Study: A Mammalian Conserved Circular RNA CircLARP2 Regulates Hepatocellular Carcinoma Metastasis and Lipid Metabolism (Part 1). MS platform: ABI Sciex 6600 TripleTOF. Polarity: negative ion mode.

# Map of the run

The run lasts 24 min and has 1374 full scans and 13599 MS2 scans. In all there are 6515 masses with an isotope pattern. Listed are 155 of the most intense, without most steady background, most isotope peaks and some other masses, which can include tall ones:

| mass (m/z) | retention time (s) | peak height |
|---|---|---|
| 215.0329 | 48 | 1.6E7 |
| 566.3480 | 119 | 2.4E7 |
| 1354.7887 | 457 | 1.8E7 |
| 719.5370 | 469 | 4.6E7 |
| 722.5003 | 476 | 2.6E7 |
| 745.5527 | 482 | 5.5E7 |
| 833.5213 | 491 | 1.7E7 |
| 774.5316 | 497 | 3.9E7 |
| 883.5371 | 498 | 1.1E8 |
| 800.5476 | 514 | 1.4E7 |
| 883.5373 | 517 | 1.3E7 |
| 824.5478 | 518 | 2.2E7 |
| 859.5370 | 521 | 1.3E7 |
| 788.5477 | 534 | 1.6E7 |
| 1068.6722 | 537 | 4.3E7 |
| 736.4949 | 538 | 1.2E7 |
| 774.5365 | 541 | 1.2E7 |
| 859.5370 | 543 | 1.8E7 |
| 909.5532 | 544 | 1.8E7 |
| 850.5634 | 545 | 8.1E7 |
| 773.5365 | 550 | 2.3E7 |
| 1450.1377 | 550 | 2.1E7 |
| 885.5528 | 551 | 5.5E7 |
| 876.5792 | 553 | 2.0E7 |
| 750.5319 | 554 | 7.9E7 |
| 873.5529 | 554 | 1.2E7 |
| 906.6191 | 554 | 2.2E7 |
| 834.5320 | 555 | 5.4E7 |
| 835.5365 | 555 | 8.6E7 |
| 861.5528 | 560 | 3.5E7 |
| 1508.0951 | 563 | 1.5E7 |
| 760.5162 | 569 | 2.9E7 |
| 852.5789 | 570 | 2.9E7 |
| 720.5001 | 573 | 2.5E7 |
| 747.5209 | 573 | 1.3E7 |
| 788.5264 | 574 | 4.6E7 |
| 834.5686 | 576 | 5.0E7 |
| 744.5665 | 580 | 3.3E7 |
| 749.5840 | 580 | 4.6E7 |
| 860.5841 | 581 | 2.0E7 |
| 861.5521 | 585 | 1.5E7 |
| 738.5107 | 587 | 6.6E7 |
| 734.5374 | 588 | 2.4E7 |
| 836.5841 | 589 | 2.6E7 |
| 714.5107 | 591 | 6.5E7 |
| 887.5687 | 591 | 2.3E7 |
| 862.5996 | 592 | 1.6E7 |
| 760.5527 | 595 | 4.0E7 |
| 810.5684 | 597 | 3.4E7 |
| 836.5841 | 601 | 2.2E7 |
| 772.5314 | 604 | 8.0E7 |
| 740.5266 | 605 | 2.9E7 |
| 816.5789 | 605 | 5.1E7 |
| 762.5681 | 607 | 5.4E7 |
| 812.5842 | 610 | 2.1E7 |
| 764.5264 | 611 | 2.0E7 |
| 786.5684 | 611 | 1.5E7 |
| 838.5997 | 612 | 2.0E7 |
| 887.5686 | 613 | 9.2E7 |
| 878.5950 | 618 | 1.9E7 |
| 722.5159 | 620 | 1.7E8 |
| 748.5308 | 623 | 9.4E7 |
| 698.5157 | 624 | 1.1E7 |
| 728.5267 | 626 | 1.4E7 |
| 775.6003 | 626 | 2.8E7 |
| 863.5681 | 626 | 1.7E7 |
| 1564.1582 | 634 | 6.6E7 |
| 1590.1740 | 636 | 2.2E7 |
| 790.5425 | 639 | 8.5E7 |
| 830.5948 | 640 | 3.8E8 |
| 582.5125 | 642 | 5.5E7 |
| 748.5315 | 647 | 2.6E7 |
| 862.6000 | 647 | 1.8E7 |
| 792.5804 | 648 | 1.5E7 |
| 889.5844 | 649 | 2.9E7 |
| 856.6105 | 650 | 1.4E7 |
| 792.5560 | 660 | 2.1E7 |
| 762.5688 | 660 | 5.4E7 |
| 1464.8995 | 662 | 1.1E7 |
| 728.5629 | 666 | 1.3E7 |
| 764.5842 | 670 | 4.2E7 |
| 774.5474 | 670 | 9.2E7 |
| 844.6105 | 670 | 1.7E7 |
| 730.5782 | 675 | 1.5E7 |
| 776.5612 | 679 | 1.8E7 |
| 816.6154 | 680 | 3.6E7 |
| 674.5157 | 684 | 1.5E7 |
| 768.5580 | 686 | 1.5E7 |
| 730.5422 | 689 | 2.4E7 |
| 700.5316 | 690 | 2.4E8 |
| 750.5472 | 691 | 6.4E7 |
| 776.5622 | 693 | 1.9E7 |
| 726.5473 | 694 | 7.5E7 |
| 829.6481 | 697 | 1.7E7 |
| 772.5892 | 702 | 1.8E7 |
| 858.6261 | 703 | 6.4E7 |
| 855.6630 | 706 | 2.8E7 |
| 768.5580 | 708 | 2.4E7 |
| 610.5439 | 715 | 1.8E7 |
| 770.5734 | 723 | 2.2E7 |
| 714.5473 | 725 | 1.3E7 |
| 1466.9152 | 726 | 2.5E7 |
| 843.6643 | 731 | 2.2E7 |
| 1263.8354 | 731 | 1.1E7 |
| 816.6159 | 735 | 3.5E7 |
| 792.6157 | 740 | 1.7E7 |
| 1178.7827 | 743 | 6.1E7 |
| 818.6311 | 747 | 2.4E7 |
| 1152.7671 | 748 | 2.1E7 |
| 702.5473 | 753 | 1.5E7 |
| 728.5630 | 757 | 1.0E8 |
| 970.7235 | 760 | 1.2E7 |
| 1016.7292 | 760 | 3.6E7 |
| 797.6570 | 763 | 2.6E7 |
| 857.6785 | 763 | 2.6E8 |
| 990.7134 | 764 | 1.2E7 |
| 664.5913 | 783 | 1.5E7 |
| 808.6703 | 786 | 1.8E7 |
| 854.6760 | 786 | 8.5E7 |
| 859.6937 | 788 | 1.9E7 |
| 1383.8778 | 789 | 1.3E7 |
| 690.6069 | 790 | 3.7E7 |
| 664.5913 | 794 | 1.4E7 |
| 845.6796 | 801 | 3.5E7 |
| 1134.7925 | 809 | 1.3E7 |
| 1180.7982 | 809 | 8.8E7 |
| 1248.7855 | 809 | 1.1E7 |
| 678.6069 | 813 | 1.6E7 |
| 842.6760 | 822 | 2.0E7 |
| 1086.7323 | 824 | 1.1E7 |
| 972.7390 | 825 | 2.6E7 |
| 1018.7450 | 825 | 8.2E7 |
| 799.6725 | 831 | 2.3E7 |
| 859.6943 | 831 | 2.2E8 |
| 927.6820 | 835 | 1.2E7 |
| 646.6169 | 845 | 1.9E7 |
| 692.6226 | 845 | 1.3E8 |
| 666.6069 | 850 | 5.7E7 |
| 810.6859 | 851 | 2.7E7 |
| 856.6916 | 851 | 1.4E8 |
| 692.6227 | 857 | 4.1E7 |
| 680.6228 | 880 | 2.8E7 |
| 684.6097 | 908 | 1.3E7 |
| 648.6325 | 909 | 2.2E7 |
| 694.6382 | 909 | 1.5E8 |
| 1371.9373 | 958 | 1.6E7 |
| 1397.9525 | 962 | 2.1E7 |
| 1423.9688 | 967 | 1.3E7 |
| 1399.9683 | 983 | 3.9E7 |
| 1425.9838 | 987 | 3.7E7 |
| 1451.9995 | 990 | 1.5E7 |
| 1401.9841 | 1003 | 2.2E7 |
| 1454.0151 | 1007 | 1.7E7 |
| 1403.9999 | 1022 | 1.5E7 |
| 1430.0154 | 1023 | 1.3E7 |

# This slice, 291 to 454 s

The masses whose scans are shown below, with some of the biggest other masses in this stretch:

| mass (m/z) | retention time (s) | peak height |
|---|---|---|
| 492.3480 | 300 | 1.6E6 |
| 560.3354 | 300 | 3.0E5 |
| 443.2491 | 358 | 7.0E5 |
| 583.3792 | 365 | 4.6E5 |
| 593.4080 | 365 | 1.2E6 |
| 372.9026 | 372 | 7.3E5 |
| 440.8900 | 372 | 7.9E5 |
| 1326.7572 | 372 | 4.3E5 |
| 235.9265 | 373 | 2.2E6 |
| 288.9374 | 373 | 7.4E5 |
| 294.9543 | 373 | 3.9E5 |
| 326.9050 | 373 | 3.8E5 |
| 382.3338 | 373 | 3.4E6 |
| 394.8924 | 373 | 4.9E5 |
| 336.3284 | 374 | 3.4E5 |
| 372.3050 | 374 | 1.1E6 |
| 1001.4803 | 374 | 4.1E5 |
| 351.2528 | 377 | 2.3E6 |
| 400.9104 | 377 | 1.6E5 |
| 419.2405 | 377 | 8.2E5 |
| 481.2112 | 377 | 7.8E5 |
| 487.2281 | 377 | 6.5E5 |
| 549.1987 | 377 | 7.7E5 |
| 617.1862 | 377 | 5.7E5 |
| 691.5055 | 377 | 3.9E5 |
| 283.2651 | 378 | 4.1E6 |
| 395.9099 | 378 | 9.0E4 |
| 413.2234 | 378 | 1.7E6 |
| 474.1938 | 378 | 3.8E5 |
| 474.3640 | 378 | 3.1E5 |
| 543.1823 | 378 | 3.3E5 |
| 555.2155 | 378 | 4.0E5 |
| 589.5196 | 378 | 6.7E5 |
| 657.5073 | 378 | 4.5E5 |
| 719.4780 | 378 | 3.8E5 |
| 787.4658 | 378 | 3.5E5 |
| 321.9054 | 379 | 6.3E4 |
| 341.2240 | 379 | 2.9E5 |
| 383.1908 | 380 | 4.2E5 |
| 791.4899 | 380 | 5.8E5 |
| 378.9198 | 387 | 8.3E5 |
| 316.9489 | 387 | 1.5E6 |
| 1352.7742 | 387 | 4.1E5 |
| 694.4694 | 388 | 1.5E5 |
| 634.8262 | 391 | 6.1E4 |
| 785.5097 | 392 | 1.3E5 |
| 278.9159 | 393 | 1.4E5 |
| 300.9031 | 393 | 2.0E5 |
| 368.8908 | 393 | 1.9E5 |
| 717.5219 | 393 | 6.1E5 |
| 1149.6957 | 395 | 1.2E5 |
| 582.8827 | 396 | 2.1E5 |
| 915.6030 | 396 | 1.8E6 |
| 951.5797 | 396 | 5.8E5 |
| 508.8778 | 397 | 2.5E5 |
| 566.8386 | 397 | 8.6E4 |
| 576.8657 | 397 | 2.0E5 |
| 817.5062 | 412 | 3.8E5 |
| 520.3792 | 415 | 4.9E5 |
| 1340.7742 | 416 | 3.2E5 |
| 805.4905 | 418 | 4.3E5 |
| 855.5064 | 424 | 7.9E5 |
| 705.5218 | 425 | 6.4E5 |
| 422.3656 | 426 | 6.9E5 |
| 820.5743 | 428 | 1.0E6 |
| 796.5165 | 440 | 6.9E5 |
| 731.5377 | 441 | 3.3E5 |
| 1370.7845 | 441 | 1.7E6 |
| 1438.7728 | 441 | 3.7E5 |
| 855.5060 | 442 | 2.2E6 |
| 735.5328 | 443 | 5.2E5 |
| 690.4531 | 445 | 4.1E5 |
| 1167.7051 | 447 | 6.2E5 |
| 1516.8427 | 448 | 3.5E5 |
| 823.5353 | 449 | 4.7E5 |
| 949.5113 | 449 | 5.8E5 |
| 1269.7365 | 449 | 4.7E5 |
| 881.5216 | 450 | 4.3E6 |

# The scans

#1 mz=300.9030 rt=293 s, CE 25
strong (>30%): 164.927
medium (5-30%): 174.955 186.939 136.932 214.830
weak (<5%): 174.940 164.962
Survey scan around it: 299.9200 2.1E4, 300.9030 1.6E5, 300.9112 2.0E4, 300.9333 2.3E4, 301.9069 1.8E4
Reads as inorganic or metal-containing ion. Confidence 0.80.

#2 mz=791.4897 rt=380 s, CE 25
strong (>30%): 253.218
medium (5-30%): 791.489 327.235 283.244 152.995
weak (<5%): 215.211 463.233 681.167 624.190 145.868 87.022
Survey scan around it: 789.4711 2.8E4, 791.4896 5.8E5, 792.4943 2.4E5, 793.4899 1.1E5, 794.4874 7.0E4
PG 16:1_22:6, C44H73O10P, [M-H]-; phosphatidylglycerol (or its isomer BMP) by its class-specific fragments. Chain lengths come from the fragments; sn-positions and double-bond positions are open.
Peaks: m/z 152.995 C3H6O5P-; m/z 253.218 C16H29O2-; m/z 283.244 C21H31-; m/z 327.235 C22H31O2-; m/z 791.489 precursor

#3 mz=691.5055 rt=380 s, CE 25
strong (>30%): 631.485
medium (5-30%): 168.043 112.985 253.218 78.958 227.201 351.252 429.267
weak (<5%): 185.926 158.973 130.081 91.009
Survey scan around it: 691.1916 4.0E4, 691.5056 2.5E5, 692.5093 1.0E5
Lipid: SM 30:1;O2 (C35H71N2O6P, [M+HCOO]-).
Peaks: m/z 168.043 C4H11NO4P-; m/z 227.201 C14H27O2-; m/z 253.218 C16H29O2-; m/z 631.485 C34H68N2O6P- loss of C2H4O2

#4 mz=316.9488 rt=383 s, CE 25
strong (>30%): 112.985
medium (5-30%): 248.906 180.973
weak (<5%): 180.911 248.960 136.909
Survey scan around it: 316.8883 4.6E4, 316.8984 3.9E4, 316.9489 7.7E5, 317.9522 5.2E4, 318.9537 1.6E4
Reads as inorganic or metal-containing ion. Confidence 0.80.

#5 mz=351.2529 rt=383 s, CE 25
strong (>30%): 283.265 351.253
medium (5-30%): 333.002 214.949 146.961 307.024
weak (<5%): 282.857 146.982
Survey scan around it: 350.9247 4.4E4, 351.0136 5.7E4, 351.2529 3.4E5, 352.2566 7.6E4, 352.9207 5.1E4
The ion is C19H36NaO4-. Another ion of the same compound would help confirm this. Confidence 0.90.
Peaks: m/z 283.265 C18H35O2- loss of CHNaO2; m/z 351.253 precursor

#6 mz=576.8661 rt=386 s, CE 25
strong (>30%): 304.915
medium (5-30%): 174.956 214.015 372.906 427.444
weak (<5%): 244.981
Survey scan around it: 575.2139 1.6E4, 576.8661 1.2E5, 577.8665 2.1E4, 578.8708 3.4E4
Reads as inorganic or metal-containing ion. Confidence 0.80.

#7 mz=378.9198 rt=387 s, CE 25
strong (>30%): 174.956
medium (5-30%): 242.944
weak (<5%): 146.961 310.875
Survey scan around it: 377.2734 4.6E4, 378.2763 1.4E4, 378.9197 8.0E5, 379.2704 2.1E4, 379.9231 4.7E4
Reads as inorganic or metal-containing ion. Confidence 0.80.

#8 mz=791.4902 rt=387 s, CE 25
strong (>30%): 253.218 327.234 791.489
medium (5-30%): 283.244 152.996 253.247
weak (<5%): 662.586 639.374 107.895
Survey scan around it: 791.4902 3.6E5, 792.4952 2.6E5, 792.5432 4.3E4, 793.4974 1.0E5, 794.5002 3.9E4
Fragments are those of a phosphatidylglycerol (or its isomer BMP). Mass fits PG 16:1_22:6, C44H73O10P, as [M-H]-. Chain lengths come from the fragments; sn-positions and double-bond positions are open.
Peaks: m/z 152.996 C3H6O5P-; m/z 253.218 C16H29O2-; m/z 283.244 C21H31-; m/z 327.234 C22H31O2-; m/z 791.489 precursor

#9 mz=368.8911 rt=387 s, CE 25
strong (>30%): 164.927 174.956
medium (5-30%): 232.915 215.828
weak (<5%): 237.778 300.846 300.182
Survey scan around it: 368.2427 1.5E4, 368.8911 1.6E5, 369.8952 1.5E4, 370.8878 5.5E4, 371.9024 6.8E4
Reads as inorganic or metal-containing ion. Confidence 0.80.

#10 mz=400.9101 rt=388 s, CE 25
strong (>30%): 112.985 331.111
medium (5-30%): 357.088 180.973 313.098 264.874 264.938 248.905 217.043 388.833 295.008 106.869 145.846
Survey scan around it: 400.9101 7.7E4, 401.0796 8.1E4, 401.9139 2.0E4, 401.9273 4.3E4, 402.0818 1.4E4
Reads as inorganic or metal-containing ion. Confidence 0.80. The spectrum may be mixed.

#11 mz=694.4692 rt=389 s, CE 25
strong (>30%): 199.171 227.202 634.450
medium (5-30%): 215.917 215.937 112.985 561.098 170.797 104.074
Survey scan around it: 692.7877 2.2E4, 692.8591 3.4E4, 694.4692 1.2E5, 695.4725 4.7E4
[M+HCOO]- of PC 12:0_14:0, C34H68NO8P (rule-based lipid annotation). Branching and the place of the chain on the backbone are not determined.
Peaks: m/z 199.171 C12H23O2-; m/z 227.202 C14H27O2-

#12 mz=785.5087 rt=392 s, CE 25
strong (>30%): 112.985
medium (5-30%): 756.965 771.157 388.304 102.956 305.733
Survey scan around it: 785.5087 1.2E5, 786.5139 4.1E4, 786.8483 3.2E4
Ion formula probably C39H75N2NaO10P-. Another ion of the same compound would help confirm this.

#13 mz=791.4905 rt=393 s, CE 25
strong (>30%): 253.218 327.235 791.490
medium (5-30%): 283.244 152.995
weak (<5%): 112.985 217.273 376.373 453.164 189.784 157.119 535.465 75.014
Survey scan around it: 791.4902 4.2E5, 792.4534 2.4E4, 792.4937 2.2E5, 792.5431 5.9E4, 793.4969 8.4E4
Level 3: PG 16:1_22:6 | C44H73O10P | [M-H]-.
Peaks: m/z 253.218 C16H29O2-; m/z 283.244 C21H31-; m/z 327.235 C22H31O2-; m/z 791.490 precursor

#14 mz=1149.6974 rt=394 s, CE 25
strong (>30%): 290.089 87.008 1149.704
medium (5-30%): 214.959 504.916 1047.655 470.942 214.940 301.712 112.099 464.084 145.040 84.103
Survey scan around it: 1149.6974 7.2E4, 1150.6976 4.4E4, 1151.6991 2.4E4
Ion formula probably C57H101N2O21-. This scan alone may not settle the call.

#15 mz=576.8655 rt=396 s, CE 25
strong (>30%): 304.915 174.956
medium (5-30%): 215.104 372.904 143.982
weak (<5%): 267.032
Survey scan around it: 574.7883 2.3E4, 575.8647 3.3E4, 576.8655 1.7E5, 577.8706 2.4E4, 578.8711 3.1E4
Reads as inorganic or metal-containing ion. Confidence 0.80.

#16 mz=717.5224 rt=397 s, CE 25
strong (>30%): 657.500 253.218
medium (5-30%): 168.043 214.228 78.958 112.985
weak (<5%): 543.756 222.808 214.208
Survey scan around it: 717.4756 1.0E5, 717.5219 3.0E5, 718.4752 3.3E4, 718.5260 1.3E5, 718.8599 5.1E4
sphingomyelin; SM 32:2;O2; C37H73N2O6P; [M+HCOO]-. Only the total of carbons and double bonds is known.
Peaks: m/z 168.043 C4H11NO4P-; m/z 253.218 C16H29O2-; m/z 657.500 C36H70N2O6P- loss of C2H4O2

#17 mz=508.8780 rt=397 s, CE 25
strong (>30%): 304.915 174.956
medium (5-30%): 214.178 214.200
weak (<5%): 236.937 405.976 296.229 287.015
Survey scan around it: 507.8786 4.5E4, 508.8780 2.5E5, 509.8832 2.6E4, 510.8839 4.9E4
Reads as inorganic or metal-containing ion. This scan alone may not settle the call. Confidence 0.78.

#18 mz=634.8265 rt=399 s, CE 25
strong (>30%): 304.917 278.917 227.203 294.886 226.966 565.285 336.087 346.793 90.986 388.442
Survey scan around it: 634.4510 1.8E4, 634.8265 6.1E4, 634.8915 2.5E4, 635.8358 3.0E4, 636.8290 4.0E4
Reads as inorganic or metal-containing ion. Confidence 0.65.

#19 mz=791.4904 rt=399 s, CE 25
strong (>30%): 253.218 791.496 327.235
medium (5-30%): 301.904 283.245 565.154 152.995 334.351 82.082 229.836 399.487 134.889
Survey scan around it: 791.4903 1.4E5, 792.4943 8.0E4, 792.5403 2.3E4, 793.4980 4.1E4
Lipid: PG 16:1_22:6 (C44H73O10P, [M-H]-). Double-bond positions are not determined.
Peaks: m/z 152.995 C3H6O5P-; m/z 253.218 C16H29O2-; m/z 283.245 C21H31-; m/z 791.496 precursor

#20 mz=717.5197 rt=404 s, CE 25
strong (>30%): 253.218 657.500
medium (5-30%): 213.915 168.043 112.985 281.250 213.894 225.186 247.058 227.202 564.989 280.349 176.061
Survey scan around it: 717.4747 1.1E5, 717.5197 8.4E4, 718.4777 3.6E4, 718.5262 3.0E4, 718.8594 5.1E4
Lipid SM 32:2;O2 (C37H73N2O6P, [M+HCOO]-); chains and positions are not fixed. Confidence 0.95.
Peaks: m/z 168.043 C8H8O4-•; m/z 225.186 C14H25O2-; m/z 227.202 C14H27O2-; m/z 253.218 C16H29O2-; m/z 281.250 C18H33O2-; m/z 657.500 C36H70N2O6P- loss of C2H4O2

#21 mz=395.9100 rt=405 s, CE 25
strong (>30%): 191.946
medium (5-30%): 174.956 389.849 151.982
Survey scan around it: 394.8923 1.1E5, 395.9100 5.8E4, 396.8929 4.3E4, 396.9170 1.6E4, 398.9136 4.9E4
Reads as inorganic or metal-containing ion. Confidence 0.65.

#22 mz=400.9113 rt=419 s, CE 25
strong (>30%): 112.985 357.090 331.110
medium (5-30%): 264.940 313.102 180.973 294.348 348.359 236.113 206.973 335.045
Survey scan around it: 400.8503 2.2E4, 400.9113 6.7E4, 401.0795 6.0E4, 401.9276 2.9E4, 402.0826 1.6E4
Reads as inorganic or metal-containing ion. Confidence 0.80. The spectrum may be mixed.

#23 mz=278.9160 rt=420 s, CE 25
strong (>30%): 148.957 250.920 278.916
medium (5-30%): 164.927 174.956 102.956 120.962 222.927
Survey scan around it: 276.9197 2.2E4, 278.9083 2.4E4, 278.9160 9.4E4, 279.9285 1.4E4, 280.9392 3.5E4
Reads as inorganic or metal-containing ion. Confidence 0.80.

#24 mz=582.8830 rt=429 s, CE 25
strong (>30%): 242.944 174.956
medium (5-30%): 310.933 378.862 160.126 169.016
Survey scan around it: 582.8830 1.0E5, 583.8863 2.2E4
Reads as inorganic or metal-containing ion. Confidence 0.80.

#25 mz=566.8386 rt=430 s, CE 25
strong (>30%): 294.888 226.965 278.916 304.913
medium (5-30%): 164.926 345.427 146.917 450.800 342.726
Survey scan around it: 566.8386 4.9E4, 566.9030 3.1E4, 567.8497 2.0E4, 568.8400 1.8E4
Reads as inorganic or metal-containing ion. Confidence 0.80.

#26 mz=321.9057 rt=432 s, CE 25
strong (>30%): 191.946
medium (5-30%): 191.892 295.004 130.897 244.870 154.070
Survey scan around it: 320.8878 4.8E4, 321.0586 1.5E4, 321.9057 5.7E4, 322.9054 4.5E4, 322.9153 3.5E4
Reads as inorganic or metal-containing ion. Confidence 0.65.

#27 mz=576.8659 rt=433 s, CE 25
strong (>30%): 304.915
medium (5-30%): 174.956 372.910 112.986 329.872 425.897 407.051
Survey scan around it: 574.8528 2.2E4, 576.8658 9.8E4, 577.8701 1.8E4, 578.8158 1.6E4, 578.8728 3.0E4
Reads as inorganic or metal-containing ion. Confidence 0.80.

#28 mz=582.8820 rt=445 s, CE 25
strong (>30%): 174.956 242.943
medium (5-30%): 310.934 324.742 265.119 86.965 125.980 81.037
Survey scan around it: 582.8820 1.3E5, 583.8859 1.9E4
Reads as inorganic or metal-containing ion. Confidence 0.80.

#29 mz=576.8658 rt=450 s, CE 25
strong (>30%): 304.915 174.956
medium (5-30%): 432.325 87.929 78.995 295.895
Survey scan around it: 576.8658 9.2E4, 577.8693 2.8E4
Reads as inorganic or metal-containing ion. Confidence 0.65.

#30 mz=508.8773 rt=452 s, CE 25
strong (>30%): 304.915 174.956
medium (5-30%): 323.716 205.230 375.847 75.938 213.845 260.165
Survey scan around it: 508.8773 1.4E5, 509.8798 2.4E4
Reads as inorganic or metal-containing ion. Confidence 0.65.

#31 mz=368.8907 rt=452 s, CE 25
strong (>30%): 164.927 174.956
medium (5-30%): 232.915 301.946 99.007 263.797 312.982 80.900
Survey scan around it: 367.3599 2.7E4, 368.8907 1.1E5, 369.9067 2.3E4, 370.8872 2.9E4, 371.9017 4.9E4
Reads as inorganic or metal-containing ion. Confidence 0.80.

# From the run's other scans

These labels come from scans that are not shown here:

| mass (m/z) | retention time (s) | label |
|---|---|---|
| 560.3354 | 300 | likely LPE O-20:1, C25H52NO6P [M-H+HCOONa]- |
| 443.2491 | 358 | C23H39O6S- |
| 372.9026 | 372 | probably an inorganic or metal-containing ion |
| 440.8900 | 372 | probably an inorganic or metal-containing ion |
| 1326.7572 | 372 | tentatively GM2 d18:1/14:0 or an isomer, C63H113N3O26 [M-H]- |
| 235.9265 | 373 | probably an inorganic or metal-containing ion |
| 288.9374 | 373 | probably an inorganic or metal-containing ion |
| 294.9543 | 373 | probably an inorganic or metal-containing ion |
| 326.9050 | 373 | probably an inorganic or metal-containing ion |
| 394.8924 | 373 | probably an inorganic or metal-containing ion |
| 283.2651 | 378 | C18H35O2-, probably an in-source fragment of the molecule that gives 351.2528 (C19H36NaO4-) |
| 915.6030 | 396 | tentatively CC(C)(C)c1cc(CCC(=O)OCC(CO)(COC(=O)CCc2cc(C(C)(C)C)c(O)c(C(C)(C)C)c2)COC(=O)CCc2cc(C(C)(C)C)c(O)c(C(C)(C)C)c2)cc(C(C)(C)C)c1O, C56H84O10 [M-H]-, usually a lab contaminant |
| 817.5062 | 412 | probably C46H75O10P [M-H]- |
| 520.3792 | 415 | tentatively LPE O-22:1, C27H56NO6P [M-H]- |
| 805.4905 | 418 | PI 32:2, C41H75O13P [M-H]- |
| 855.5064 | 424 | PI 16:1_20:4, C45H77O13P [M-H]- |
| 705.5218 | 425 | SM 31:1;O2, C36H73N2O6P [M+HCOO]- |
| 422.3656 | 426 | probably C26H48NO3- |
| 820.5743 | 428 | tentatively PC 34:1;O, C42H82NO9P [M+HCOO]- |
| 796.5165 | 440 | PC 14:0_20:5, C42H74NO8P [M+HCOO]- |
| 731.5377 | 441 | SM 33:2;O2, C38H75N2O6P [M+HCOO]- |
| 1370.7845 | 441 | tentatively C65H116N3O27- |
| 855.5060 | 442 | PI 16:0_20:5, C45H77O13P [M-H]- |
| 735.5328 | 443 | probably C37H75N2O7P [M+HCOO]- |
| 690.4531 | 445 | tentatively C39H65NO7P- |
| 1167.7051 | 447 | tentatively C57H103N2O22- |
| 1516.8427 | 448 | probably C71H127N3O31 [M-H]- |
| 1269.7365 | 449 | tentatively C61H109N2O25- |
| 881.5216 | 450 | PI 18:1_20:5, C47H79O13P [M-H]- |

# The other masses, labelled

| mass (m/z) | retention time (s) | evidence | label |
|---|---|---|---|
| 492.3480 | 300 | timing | probably [M-H]- of the molecule that gives 560.3354 (likely LPE O-20:1) |
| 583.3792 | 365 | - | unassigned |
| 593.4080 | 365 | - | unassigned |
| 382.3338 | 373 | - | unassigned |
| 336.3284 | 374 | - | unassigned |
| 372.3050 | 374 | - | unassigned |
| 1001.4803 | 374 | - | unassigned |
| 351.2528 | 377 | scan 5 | probably C19H36NaO4- |
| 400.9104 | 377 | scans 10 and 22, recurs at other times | probably an inorganic or metal-containing ion (perhaps background, or a peak's tail) |
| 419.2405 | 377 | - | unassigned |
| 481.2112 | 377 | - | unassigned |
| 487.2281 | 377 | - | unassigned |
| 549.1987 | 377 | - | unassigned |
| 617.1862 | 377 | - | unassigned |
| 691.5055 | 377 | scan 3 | SM 30:1;O2, C35H71N2O6P [M+HCOO]- |
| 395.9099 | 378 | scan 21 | probably an inorganic or metal-containing ion |
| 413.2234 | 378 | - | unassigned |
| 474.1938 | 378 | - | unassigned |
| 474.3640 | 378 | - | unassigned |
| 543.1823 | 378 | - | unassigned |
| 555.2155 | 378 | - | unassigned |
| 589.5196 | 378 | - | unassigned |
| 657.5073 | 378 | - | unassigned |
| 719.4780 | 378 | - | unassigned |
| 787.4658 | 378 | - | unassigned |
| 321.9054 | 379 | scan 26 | probably an inorganic or metal-containing ion |
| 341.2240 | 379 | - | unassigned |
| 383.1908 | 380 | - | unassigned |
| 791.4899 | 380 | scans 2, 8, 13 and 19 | PG 16:1_22:6 or its isomer BMP, C44H73O10P [M-H]- |
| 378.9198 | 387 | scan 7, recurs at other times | probably an inorganic or metal-containing ion (perhaps background, or a peak's tail) |
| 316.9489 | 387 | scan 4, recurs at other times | probably an inorganic or metal-containing ion (perhaps background, or a peak's tail) |
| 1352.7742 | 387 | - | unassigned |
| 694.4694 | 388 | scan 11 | PC 12:0_14:0, C34H68NO8P [M+HCOO]- |
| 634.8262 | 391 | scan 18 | probably an inorganic or metal-containing ion |
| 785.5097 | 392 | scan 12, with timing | probably [M+HCOO+HCOONa]- of the molecule that gives 717.5219 (SM 32:2;O2) |
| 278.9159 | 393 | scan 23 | probably an inorganic or metal-containing ion |
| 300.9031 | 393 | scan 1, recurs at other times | probably an inorganic or metal-containing ion (perhaps background, or a peak's tail) |
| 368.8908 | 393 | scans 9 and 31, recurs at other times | probably an inorganic or metal-containing ion (perhaps background, or a peak's tail) |
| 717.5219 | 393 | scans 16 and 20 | SM 32:2;O2, C37H73N2O6P [M+HCOO]- |
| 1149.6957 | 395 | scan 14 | tentatively C57H101N2O21- |
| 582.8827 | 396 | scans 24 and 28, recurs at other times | probably an inorganic or metal-containing ion (perhaps background, or a peak's tail) |
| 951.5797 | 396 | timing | probably [M+Cl]- of the molecule that gives 915.6030 (C56H84O10), usually a lab contaminant |
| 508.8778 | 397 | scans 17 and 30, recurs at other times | probably an inorganic or metal-containing ion (perhaps background, or a peak's tail) |
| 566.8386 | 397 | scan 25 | probably an inorganic or metal-containing ion |
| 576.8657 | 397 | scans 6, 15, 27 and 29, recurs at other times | probably an inorganic or metal-containing ion (perhaps background, or a peak's tail) |
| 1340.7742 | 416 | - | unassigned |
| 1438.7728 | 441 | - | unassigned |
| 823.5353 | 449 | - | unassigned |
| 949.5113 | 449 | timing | probably [M-H+HCOONa]- of the molecule that gives 881.5216 (PI 18:1_20:5) |

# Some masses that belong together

- At 300 s, 2 masses probably come from one molecule, likely LPE O-20:1 (C25H52NO6P): 560.3354 [M-H+HCOONa]- and 492.3480 [M-H]-.
- At 393 s, 2 masses probably come from one molecule, SM 32:2;O2 (C37H73N2O6P): 717.5219 [M+HCOO]- and 785.5097 [M+HCOO+HCOONa]-.
- At 396 s, 2 masses probably come from one molecule, tentatively CC(C)(C)c1cc(CCC(=O)OCC(CO)(COC(=O)CCc2cc(C(C)(C)C)c(O)c(C(C)(C)C)c2)COC(=O)CCc2cc(C(C)(C)C)c(O)c(C(C)(C)C)c2)cc(C(C)(C)C)c1O (C56H84O10), usually a lab contaminant: 915.6030 [M-H]- and 951.5797 [M+Cl]-.
- At 450 s, 2 masses probably come from one molecule, PI 18:1_20:5 (C47H79O13P): 881.5216 [M-H]- and 949.5113 [M-H+HCOONa]-.